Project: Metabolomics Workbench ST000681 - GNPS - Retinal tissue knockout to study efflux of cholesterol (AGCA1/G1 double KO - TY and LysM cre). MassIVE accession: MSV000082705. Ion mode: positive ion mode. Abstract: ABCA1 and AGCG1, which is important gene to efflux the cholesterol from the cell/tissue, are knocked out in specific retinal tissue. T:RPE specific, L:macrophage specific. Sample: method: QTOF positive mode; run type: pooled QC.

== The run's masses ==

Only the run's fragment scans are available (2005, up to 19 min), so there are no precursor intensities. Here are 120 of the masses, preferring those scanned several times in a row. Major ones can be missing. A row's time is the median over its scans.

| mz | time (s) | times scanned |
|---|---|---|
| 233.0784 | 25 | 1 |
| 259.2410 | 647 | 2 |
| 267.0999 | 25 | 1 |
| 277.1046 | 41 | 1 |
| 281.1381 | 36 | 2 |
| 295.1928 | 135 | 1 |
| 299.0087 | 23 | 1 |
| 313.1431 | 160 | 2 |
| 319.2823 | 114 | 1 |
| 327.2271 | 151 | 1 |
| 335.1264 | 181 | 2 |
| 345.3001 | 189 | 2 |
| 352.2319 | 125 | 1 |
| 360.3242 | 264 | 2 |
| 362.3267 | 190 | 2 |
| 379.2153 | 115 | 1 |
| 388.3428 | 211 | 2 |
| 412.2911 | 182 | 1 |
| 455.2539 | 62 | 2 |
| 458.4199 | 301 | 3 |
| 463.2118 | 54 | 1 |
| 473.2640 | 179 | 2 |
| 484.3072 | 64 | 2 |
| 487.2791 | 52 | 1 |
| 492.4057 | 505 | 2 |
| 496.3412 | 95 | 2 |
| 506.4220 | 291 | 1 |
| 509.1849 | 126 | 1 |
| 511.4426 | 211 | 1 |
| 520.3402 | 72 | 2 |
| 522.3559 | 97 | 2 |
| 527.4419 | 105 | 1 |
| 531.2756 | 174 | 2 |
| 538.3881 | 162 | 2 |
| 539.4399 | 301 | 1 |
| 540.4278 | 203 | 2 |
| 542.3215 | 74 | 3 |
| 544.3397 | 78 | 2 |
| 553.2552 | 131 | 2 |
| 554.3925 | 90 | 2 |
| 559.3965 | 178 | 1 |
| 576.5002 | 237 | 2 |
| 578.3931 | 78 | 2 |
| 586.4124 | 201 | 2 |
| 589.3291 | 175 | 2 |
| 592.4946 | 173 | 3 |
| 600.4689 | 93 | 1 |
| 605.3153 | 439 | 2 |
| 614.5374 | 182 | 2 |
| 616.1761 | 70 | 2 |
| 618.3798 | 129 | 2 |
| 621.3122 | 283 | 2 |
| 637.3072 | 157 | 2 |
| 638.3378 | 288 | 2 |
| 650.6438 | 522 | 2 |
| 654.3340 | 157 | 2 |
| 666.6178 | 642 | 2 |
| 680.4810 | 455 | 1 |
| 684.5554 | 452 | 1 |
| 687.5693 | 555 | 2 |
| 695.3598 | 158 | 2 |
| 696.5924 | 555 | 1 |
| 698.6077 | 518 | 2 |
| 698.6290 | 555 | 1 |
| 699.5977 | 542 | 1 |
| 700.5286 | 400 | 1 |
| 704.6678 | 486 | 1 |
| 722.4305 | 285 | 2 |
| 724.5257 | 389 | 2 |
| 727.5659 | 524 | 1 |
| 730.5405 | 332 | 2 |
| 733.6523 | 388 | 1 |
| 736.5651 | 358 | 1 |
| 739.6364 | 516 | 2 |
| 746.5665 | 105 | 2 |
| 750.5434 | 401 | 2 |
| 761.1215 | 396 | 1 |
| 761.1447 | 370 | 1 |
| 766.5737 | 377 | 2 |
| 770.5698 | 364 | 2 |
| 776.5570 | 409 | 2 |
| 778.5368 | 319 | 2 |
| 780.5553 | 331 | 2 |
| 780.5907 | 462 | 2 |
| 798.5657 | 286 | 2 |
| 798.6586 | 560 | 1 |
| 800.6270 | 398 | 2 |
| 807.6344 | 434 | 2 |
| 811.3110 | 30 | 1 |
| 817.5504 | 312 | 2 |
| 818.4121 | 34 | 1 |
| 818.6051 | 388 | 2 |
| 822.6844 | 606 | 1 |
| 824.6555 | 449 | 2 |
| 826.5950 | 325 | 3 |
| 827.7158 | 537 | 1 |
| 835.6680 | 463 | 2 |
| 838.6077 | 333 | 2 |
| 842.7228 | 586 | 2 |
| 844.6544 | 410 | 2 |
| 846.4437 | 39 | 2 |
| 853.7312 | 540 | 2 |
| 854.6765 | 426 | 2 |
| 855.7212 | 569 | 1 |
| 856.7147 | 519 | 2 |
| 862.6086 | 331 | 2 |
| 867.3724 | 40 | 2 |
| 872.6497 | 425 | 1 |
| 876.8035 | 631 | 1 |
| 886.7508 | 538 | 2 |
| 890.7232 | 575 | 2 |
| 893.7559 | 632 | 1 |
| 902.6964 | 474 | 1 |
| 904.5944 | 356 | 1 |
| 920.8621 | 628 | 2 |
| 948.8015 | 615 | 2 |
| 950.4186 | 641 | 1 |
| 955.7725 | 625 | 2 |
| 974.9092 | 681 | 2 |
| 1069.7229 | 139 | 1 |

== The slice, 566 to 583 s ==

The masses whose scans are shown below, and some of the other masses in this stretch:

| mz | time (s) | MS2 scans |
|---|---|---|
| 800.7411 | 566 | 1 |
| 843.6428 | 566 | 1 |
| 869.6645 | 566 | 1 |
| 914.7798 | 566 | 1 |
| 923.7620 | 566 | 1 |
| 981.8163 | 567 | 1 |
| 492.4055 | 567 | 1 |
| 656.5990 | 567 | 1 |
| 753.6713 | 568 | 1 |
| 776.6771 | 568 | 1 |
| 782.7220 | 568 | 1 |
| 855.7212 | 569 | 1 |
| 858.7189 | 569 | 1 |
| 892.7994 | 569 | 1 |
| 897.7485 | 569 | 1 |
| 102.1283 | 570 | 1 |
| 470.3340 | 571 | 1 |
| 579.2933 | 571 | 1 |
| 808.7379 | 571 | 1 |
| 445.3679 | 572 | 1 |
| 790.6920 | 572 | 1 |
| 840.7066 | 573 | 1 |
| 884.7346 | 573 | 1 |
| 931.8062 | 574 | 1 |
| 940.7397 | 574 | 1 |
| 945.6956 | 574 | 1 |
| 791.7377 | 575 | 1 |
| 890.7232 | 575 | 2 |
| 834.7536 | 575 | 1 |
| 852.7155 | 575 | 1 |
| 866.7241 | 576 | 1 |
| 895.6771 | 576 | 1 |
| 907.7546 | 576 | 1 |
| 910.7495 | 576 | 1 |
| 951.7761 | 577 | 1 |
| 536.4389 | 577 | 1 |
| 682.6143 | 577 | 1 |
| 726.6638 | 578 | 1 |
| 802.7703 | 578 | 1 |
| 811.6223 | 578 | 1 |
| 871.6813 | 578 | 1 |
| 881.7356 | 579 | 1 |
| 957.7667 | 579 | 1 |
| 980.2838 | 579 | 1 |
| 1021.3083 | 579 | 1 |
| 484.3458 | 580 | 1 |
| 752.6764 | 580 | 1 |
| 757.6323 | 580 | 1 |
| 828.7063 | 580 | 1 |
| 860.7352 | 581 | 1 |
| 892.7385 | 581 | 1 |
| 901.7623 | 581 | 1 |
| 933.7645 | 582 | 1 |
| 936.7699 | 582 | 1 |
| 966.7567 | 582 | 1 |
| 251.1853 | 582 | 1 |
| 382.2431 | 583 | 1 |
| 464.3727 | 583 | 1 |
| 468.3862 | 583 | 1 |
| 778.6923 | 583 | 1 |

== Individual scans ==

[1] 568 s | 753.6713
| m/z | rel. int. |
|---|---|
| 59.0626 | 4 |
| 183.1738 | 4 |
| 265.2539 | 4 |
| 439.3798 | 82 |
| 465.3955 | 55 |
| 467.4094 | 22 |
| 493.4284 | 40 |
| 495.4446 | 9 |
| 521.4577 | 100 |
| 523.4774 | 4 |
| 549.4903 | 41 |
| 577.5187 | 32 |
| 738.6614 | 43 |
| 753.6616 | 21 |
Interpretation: Composition C45H89N2O6+; not identified further. This ion alone may not settle the call. Estimated probability 0.94.
Peak formulas, by exact mass:
- 439.3798 C27H51O4+
- 465.3955 C29H53O4+
- 467.4094 C29H55O4+
- 521.4577 C33H61O4+
- 549.4903 C35H65O4+
- 577.5187 C37H69O4+

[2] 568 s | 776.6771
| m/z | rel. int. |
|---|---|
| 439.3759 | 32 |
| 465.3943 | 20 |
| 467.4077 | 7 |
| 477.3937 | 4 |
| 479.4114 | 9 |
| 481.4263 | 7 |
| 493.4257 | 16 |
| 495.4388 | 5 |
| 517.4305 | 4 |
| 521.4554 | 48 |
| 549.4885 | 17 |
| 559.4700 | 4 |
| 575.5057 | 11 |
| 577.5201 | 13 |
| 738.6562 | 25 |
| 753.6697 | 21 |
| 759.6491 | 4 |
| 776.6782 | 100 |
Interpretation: Composition C48H90NO6+; not identified further. Estimated probability 0.91.
Peak formulas, by exact mass:
- 439.3759 C27H51O4+
- 465.3943 C29H53O4+
- 467.4077 C29H55O4+
- 477.3937 C30H53O4+
- 479.4114 C30H55O4+
- 481.4263 C30H57O4+
- 493.4257 C31H57O4+
- 495.4388 C31H59O4+
- 521.4554 C33H61O4+
- 549.4885 C35H65O4+
- 559.4700 C36H63O4+
- 575.5057 C37H67O4+
- 577.5201 C37H69O4+
- 738.6562 C45H88NO6+ loss of C3H2
- 759.6491 C48H87O6+ loss of NH3
- 776.6782 C48H90NO6+ (precursor)

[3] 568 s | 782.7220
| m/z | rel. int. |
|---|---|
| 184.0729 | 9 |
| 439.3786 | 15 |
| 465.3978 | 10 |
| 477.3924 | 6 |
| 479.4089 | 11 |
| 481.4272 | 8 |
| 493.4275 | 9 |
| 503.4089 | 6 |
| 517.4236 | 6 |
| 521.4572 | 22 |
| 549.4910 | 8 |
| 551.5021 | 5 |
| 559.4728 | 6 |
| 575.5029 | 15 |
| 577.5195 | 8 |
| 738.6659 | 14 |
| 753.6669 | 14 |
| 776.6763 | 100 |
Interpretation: Composition C48H96NO6+; not identified further. A better scan would help confirm this. Some main peaks are unassigned, so the spectrum may be mixed.

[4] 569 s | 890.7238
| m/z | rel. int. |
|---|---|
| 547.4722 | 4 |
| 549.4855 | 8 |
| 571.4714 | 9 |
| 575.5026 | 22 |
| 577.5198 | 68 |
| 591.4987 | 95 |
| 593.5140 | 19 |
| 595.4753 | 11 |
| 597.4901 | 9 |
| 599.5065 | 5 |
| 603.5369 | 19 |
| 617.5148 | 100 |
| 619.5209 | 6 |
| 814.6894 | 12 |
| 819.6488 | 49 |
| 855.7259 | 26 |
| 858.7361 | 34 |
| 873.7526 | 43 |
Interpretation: Tentative composition C57H96NO6+.
Peak formulas, by exact mass:
- 547.4722 C35H63O4+
- 549.4855 C35H65O4+
- 571.4714 C37H63O4+
- 575.5026 C37H67O4+
- 577.5198 C37H69O4+
- 591.4987 C37H67O5+
- 593.5140 C37H69O5+
- 595.4753 C39H63O4+
- 617.5148 C39H69O5+
- 814.6894 C51H92NO6+ loss of C6H4
- 819.6488 C53H87O6+ loss of C4H9N

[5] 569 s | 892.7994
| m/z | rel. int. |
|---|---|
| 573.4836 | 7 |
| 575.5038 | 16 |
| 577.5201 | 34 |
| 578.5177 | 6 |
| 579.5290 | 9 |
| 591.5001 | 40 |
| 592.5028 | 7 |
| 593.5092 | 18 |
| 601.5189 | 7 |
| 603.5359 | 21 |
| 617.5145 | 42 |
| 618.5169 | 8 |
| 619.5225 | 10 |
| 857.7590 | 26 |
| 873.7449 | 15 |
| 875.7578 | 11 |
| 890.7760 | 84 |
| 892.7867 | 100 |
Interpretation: Composition C55H106NO7+; not identified further.

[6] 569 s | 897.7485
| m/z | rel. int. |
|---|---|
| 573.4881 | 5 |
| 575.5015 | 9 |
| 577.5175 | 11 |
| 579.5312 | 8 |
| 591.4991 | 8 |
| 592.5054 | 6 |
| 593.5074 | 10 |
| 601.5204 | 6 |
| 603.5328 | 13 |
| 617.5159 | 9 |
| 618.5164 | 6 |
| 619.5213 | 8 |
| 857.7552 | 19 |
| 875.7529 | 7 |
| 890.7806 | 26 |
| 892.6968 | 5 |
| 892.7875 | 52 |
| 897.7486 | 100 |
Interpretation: Composition C55H102NaO7+; not identified further. This ion alone may not settle the call. Estimated probability 0.95.
Peak formulas, by exact mass:
- 593.5074 C35H70NaO5+
- 601.5204 C39H69O4+
- 617.5159 C39H69O5+
- 897.7486 C55H102NaO7+ (precursor)

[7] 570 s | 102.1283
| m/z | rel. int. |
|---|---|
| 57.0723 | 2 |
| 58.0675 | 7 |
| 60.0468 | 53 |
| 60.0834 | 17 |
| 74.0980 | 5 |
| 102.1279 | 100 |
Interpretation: Tentative composition C6H16N+.

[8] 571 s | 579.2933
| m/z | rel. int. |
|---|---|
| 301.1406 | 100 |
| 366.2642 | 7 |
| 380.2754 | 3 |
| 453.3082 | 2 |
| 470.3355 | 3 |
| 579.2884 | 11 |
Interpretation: Tentative composition C32H44NaO8+. Estimated probability 0.88.
Peak formulas, by exact mass:
- 301.1406 C16H22NaO4+
- 579.2884 C32H44NaO8+ (precursor)

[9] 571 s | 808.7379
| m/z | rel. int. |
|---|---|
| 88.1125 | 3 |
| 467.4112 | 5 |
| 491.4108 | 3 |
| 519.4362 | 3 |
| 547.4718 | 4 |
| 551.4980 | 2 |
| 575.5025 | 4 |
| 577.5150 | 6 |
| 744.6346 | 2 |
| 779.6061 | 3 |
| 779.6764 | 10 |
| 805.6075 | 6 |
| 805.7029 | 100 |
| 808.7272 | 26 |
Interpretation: Tentative composition C50H98NO6+. A better scan would help confirm this. Some main peaks are unassigned, so the spectrum may be mixed.

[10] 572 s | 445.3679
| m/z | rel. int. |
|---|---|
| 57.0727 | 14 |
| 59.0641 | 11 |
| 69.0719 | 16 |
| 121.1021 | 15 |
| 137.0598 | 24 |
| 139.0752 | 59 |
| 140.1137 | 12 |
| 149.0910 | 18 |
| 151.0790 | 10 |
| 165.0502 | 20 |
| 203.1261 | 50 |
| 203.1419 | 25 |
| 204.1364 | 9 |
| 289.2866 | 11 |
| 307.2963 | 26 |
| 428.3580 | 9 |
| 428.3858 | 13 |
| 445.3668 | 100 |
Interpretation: Tentative composition C29H49O3+.

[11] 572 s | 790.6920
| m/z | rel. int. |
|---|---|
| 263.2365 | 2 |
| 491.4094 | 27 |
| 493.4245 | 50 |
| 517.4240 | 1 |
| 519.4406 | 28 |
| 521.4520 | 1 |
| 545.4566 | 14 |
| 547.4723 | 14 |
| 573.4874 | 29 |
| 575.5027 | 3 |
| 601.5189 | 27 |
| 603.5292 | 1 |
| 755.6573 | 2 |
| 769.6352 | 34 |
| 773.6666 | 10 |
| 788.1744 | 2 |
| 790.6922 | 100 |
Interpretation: Lipid: TG 46:3 (C49H88O6, [M+NH4]+).
Peak formulas, by exact mass:
- 263.2365 C18H31O+
- 491.4094 C31H55O4+
- 493.4245 C31H57O4+
- 519.4406 C33H59O4+
- 545.4566 C35H61O4+
- 547.4723 C35H63O4+
- 573.4874 C37H65O4+
- 575.5027 C37H67O4+
- 601.5189 C39H69O4+
- 773.6666 C49H89O6+ loss of NH3
- 790.6922 C49H92NO6+ (precursor)

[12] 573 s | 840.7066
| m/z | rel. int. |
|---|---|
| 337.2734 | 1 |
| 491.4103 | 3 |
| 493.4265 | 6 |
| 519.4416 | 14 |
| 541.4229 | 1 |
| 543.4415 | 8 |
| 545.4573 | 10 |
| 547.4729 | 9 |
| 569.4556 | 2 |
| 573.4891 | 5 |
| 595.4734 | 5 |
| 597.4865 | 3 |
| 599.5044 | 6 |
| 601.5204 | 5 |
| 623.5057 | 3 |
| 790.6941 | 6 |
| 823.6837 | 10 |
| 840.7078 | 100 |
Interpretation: Composition C53H94NO6+; not identified further. Estimated probability 0.95. Likely class: Glycerolipids.
Peak formulas, by exact mass:
- 337.2734 C21H37O3+
- 491.4103 C31H55O4+
- 493.4265 C31H57O4+
- 519.4416 C33H59O4+
- 541.4229 C35H57O4+
- 543.4415 C35H59O4+
- 545.4573 C35H61O4+
- 547.4729 C35H63O4+
- 569.4556 C37H61O4+
- 573.4891 C37H65O4+
- 595.4734 C39H63O4+
- 597.4865 C39H65O4+
- 599.5044 C39H67O4+
- 601.5204 C39H69O4+
- 623.5057 C41H67O4+
- 790.6941 C49H92NO6+ loss of C4H2
- 823.6837 C53H91O6+ loss of NH3
- 840.7078 C53H94NO6+ (precursor)

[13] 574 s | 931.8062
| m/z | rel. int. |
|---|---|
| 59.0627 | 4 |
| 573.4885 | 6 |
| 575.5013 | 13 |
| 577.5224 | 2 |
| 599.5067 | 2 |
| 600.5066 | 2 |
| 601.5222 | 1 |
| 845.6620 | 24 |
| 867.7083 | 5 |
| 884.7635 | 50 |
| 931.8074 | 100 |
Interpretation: Tentative composition C57H107N2O7+. This ion alone may not settle the call. Estimated probability 0.80.
Peak formulas, by exact mass:
- 573.4885 C37H65O4+
- 884.7635 C56H102NO6+ loss of CH5NO
- 931.8074 C57H107N2O7+ (precursor)

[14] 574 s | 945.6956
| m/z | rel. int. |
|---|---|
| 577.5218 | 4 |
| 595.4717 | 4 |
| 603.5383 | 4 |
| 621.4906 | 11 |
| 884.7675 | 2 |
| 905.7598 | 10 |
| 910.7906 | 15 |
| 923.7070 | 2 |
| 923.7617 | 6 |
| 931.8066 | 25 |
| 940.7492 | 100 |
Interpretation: Tentative composition C61H94NaO6+. This ion alone may not settle the call. Some main peaks are unassigned, so the spectrum may be mixed.

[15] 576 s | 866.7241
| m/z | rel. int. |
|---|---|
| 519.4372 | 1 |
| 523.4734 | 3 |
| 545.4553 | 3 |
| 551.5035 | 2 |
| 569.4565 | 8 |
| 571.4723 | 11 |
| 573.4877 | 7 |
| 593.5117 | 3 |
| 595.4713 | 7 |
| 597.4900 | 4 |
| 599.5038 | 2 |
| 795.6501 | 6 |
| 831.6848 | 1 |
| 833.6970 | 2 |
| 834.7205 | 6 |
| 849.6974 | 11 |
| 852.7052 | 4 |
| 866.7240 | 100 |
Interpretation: Composition C55H96NO6+; not identified further. Estimated probability 0.99.
Peak formulas, by exact mass:
- 519.4372 C33H59O4+
- 523.4734 C33H63O4+
- 545.4553 C35H61O4+
- 551.5035 C35H67O4+
- 569.4565 C37H61O4+
- 571.4723 C37H63O4+
- 573.4877 C37H65O4+
- 593.5117 C37H69O5+
- 595.4713 C39H63O4+
- 597.4900 C39H65O4+
- 599.5038 C39H67O4+
- 795.6501 C51H87O6+ loss of C4H9N
- 831.6848 C55H91O5+ loss of H2O + NH3
- 849.6974 C55H93O6+ loss of NH3
- 852.7052 C54H94NO6+ loss of CH2
- 866.7240 C55H96NO6+ (precursor)

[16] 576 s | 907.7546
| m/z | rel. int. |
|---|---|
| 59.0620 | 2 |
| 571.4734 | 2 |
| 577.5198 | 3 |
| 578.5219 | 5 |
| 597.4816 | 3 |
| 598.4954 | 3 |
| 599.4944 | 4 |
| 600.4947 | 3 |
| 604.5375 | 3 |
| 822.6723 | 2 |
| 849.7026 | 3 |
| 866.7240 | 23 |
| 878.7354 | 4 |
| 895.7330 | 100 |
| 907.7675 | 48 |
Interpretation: Tentative composition C57H99N2O6+. This ion alone may not settle the call. Some main peaks are unassigned, so the spectrum may be mixed.

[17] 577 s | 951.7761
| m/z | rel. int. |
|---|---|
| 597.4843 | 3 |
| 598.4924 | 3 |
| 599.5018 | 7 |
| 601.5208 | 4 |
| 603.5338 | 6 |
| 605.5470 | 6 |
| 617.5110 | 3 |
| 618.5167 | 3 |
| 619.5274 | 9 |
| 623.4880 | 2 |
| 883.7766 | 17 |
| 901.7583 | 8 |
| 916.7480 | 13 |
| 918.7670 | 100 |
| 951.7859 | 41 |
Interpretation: Tentative composition C59H103N2O7+. This ion alone may not settle the call. Some main peaks are unassigned, so the spectrum may be mixed.

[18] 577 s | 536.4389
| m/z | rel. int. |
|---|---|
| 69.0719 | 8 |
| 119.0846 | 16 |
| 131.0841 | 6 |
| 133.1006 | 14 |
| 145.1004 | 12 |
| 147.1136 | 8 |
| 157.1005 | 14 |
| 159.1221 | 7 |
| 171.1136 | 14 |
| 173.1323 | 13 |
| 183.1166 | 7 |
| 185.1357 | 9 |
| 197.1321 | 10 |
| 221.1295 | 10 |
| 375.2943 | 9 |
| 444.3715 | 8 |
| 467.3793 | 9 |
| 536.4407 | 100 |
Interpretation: Fragments with one fitting formula: 173.1323 C13H17+, 157.1005 C12H13+, 145.1004 C11H13+, 133.1006 C10H13+, 119.0846 C9H11+.

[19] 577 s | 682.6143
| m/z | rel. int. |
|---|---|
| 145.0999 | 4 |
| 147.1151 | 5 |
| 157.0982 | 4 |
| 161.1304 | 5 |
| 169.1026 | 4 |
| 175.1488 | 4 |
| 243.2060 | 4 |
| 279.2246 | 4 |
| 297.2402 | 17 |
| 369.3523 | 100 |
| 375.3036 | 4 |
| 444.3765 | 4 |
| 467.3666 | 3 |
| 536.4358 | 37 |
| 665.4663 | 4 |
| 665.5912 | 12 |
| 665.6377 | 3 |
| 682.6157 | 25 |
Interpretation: Lipid CE 18:2;O (C45H76O3, [M+NH4]+); chains and positions are not fixed. A better scan would help confirm this. Estimated probability 0.90.
Peak formulas, by exact mass:
- 297.2402 C18H33O3+
- 369.3523 C27H45+
- 682.6157 C45H80NO3+ (precursor)

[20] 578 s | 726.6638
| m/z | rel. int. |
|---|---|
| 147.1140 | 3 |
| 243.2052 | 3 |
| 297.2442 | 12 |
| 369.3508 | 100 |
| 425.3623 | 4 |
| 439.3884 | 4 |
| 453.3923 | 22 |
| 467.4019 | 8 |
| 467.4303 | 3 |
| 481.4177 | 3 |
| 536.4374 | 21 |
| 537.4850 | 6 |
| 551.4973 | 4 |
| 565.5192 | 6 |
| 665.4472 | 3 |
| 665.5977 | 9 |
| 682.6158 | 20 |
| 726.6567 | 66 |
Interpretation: Tentative composition C44H88NO6+.
Peak formulas, by exact mass:
- 297.2442 C21H31N+•
- 369.3508 C27H45+
- 425.3623 C26H49O4+
- 453.3923 C28H53O4+
- 537.4850 C34H65O4+
- 565.5192 C36H69O4+
- 726.6567 C44H88NO6+ (precursor)

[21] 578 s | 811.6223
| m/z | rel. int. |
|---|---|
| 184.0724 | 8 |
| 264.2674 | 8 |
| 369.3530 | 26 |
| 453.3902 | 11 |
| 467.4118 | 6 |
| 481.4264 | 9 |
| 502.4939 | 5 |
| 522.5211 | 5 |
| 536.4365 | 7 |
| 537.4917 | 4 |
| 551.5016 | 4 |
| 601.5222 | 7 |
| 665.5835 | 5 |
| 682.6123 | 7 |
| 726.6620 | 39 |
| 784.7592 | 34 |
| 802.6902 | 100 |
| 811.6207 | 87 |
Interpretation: Tentative composition C49H88KO6+. This ion alone may not settle the call. Some main peaks are unassigned, so the spectrum may be mixed.

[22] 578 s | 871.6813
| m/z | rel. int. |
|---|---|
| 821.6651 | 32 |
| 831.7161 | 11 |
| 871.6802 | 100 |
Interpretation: Tentative composition C55H92NaO6+.

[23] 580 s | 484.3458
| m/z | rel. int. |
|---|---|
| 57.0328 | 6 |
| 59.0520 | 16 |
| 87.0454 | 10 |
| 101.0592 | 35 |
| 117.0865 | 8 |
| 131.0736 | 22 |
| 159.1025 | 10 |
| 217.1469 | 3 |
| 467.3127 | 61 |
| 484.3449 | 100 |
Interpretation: Fragments with one fitting formula: 57.0328 C3H5O+. Tentative formulas, best first: C30H46NO4+ 0.13.

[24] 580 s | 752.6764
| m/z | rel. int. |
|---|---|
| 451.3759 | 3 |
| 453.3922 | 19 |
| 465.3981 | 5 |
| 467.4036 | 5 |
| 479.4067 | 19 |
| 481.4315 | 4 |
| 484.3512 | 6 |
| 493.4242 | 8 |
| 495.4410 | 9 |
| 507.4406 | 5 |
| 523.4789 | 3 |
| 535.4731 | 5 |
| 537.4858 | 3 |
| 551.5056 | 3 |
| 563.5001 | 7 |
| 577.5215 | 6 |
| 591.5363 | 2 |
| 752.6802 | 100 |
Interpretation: [M+NH4]+ of TG 43:1, C46H86O6 (rule-based lipid annotation). Only the total of carbons and double bonds is known.
Peak formulas, by exact mass:
- 451.3759 C28H51O4+
- 453.3922 C28H53O4+
- 479.4067 C30H55O4+
- 493.4242 C31H57O4+
- 495.4410 C31H59O4+
- 507.4406 C32H59O4+
- 535.4731 C34H63O4+
- 537.4858 C34H65O4+
- 551.5056 C35H67O4+
- 563.5001 C36H67O4+
- 577.5215 C37H69O4+
- 591.5363 C38H71O4+
- 752.6802 C46H90NO6+ (precursor)

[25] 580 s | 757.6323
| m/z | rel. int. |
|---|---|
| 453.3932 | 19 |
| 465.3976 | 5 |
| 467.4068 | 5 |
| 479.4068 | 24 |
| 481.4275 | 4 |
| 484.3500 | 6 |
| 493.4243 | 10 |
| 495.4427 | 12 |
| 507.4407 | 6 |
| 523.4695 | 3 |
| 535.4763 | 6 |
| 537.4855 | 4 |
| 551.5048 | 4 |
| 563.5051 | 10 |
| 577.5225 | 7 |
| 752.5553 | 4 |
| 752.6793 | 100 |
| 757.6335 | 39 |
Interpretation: Elutes with scan 24, and the two masses fit one molecule, C46H86O6, as [M+NH4]+ there and [M+Na]+ here. The ion is then C46H86NaO6+.

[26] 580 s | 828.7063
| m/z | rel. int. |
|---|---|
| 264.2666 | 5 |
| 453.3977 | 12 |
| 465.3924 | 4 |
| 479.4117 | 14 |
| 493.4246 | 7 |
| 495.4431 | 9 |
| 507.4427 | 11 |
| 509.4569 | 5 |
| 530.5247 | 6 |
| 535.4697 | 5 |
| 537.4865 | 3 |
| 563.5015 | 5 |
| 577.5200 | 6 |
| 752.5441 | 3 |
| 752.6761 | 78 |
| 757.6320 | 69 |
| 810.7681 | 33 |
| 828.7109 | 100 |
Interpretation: Tentative composition C52H94NO6+. Estimated probability 0.58.
Peak formulas, by exact mass:
- 264.2666 C18H34N+
- 453.3977 C31H51NO+•
- 465.3924 C29H53O4+
- 493.4246 C31H57O4+
- 509.4569 C32H61O4+
- 535.4697 C34H63O4+
- 537.4865 C34H65O4+
- 563.5015 C36H67O4+
- 577.5200 C37H69O4+
- 752.6761 C46H90NO6+ loss of C6H4
- 757.6320 C48H85O6+ loss of C4H9N
- 828.7109 C52H94NO6+ (precursor)

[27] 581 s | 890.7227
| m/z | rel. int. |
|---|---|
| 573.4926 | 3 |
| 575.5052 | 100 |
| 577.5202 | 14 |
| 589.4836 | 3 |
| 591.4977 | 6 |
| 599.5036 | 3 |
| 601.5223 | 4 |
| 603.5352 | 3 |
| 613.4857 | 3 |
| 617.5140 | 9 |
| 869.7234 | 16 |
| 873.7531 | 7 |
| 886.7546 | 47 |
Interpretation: Composition C57H96NO6+; not identified further. Estimated probability 1.00.
Peak formulas, by exact mass:
- 577.5202 C37H69O4+
- 591.4977 C37H67O5+
- 617.5140 C39H69O5+

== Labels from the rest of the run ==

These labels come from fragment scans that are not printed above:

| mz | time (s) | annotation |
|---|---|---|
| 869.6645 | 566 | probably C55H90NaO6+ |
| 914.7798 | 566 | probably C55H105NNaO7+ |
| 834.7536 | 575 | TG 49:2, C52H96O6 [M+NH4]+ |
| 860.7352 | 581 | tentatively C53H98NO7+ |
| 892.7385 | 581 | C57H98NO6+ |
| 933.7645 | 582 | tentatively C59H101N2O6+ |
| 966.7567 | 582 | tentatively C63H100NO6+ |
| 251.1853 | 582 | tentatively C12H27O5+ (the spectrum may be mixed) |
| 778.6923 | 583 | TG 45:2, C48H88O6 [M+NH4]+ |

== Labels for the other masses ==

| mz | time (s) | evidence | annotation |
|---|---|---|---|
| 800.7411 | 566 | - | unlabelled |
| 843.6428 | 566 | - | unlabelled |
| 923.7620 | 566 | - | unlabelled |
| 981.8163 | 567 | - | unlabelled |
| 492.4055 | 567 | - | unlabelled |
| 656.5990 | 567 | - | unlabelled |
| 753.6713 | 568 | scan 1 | probably C45H89N2O6+ |
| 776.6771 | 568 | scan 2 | C48H90NO6+ |
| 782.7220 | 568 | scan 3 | probably C48H96NO6+ (the spectrum may be mixed) |
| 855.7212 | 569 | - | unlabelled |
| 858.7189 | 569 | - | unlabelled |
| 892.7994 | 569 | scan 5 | probably C55H106NO7+ |
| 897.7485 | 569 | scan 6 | probably C55H102NaO7+ |
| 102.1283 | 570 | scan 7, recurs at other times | tentatively C6H16N+ (perhaps background, or a peak's tail) |
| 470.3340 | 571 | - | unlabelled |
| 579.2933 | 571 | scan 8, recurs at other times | tentatively C32H44NaO8+ (perhaps background, or a peak's tail) |
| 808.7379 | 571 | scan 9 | tentatively C50H98NO6+ (the spectrum may be mixed) |
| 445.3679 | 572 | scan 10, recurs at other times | tentatively C29H49O3+ (perhaps background, or a peak's tail) |
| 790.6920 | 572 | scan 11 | TG 46:3, C49H88O6 [M+NH4]+ |
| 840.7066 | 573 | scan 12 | C53H94NO6+ |
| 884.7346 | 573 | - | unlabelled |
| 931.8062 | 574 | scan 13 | tentatively C57H107N2O7+ |
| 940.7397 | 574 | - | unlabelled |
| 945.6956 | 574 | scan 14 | tentatively C61H94NaO6+ (the spectrum may be mixed) |
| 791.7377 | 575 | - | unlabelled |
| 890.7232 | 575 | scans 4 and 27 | tentatively C57H96NO6+ |
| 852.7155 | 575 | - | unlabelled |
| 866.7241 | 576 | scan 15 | C55H96NO6+ |
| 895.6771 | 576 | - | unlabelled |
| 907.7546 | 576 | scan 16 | tentatively C57H99N2O6+ (the spectrum may be mixed) |
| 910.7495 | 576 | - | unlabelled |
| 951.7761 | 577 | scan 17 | tentatively C59H103N2O7+ (the spectrum may be mixed) |
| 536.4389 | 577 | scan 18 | unlabelled |
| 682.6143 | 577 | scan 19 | likely CE 18:2;O, C45H76O3 [M+NH4]+ |
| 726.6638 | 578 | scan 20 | tentatively C44H88NO6+ |
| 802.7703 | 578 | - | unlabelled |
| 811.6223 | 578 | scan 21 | tentatively C49H88KO6+ (the spectrum may be mixed) |
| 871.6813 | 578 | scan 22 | tentatively C55H92NaO6+ |
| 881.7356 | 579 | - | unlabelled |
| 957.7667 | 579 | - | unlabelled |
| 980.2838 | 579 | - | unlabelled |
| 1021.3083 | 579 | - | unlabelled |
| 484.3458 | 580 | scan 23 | unlabelled |
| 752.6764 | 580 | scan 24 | TG 43:1, C46H86O6 [M+NH4]+ |
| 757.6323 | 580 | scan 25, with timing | probably [M+Na]+ of the molecule that gives 752.6764 (TG 43:1) |
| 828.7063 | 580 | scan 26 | tentatively C52H94NO6+ |
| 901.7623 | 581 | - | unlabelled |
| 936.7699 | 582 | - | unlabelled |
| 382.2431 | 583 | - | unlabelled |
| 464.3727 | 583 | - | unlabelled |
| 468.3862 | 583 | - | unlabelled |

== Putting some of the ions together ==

- At 580 s, 2 masses probably come from one molecule, TG 43:1 (C46H86O6): 752.6764 [M+NH4]+ and 757.6323 [M+Na]+.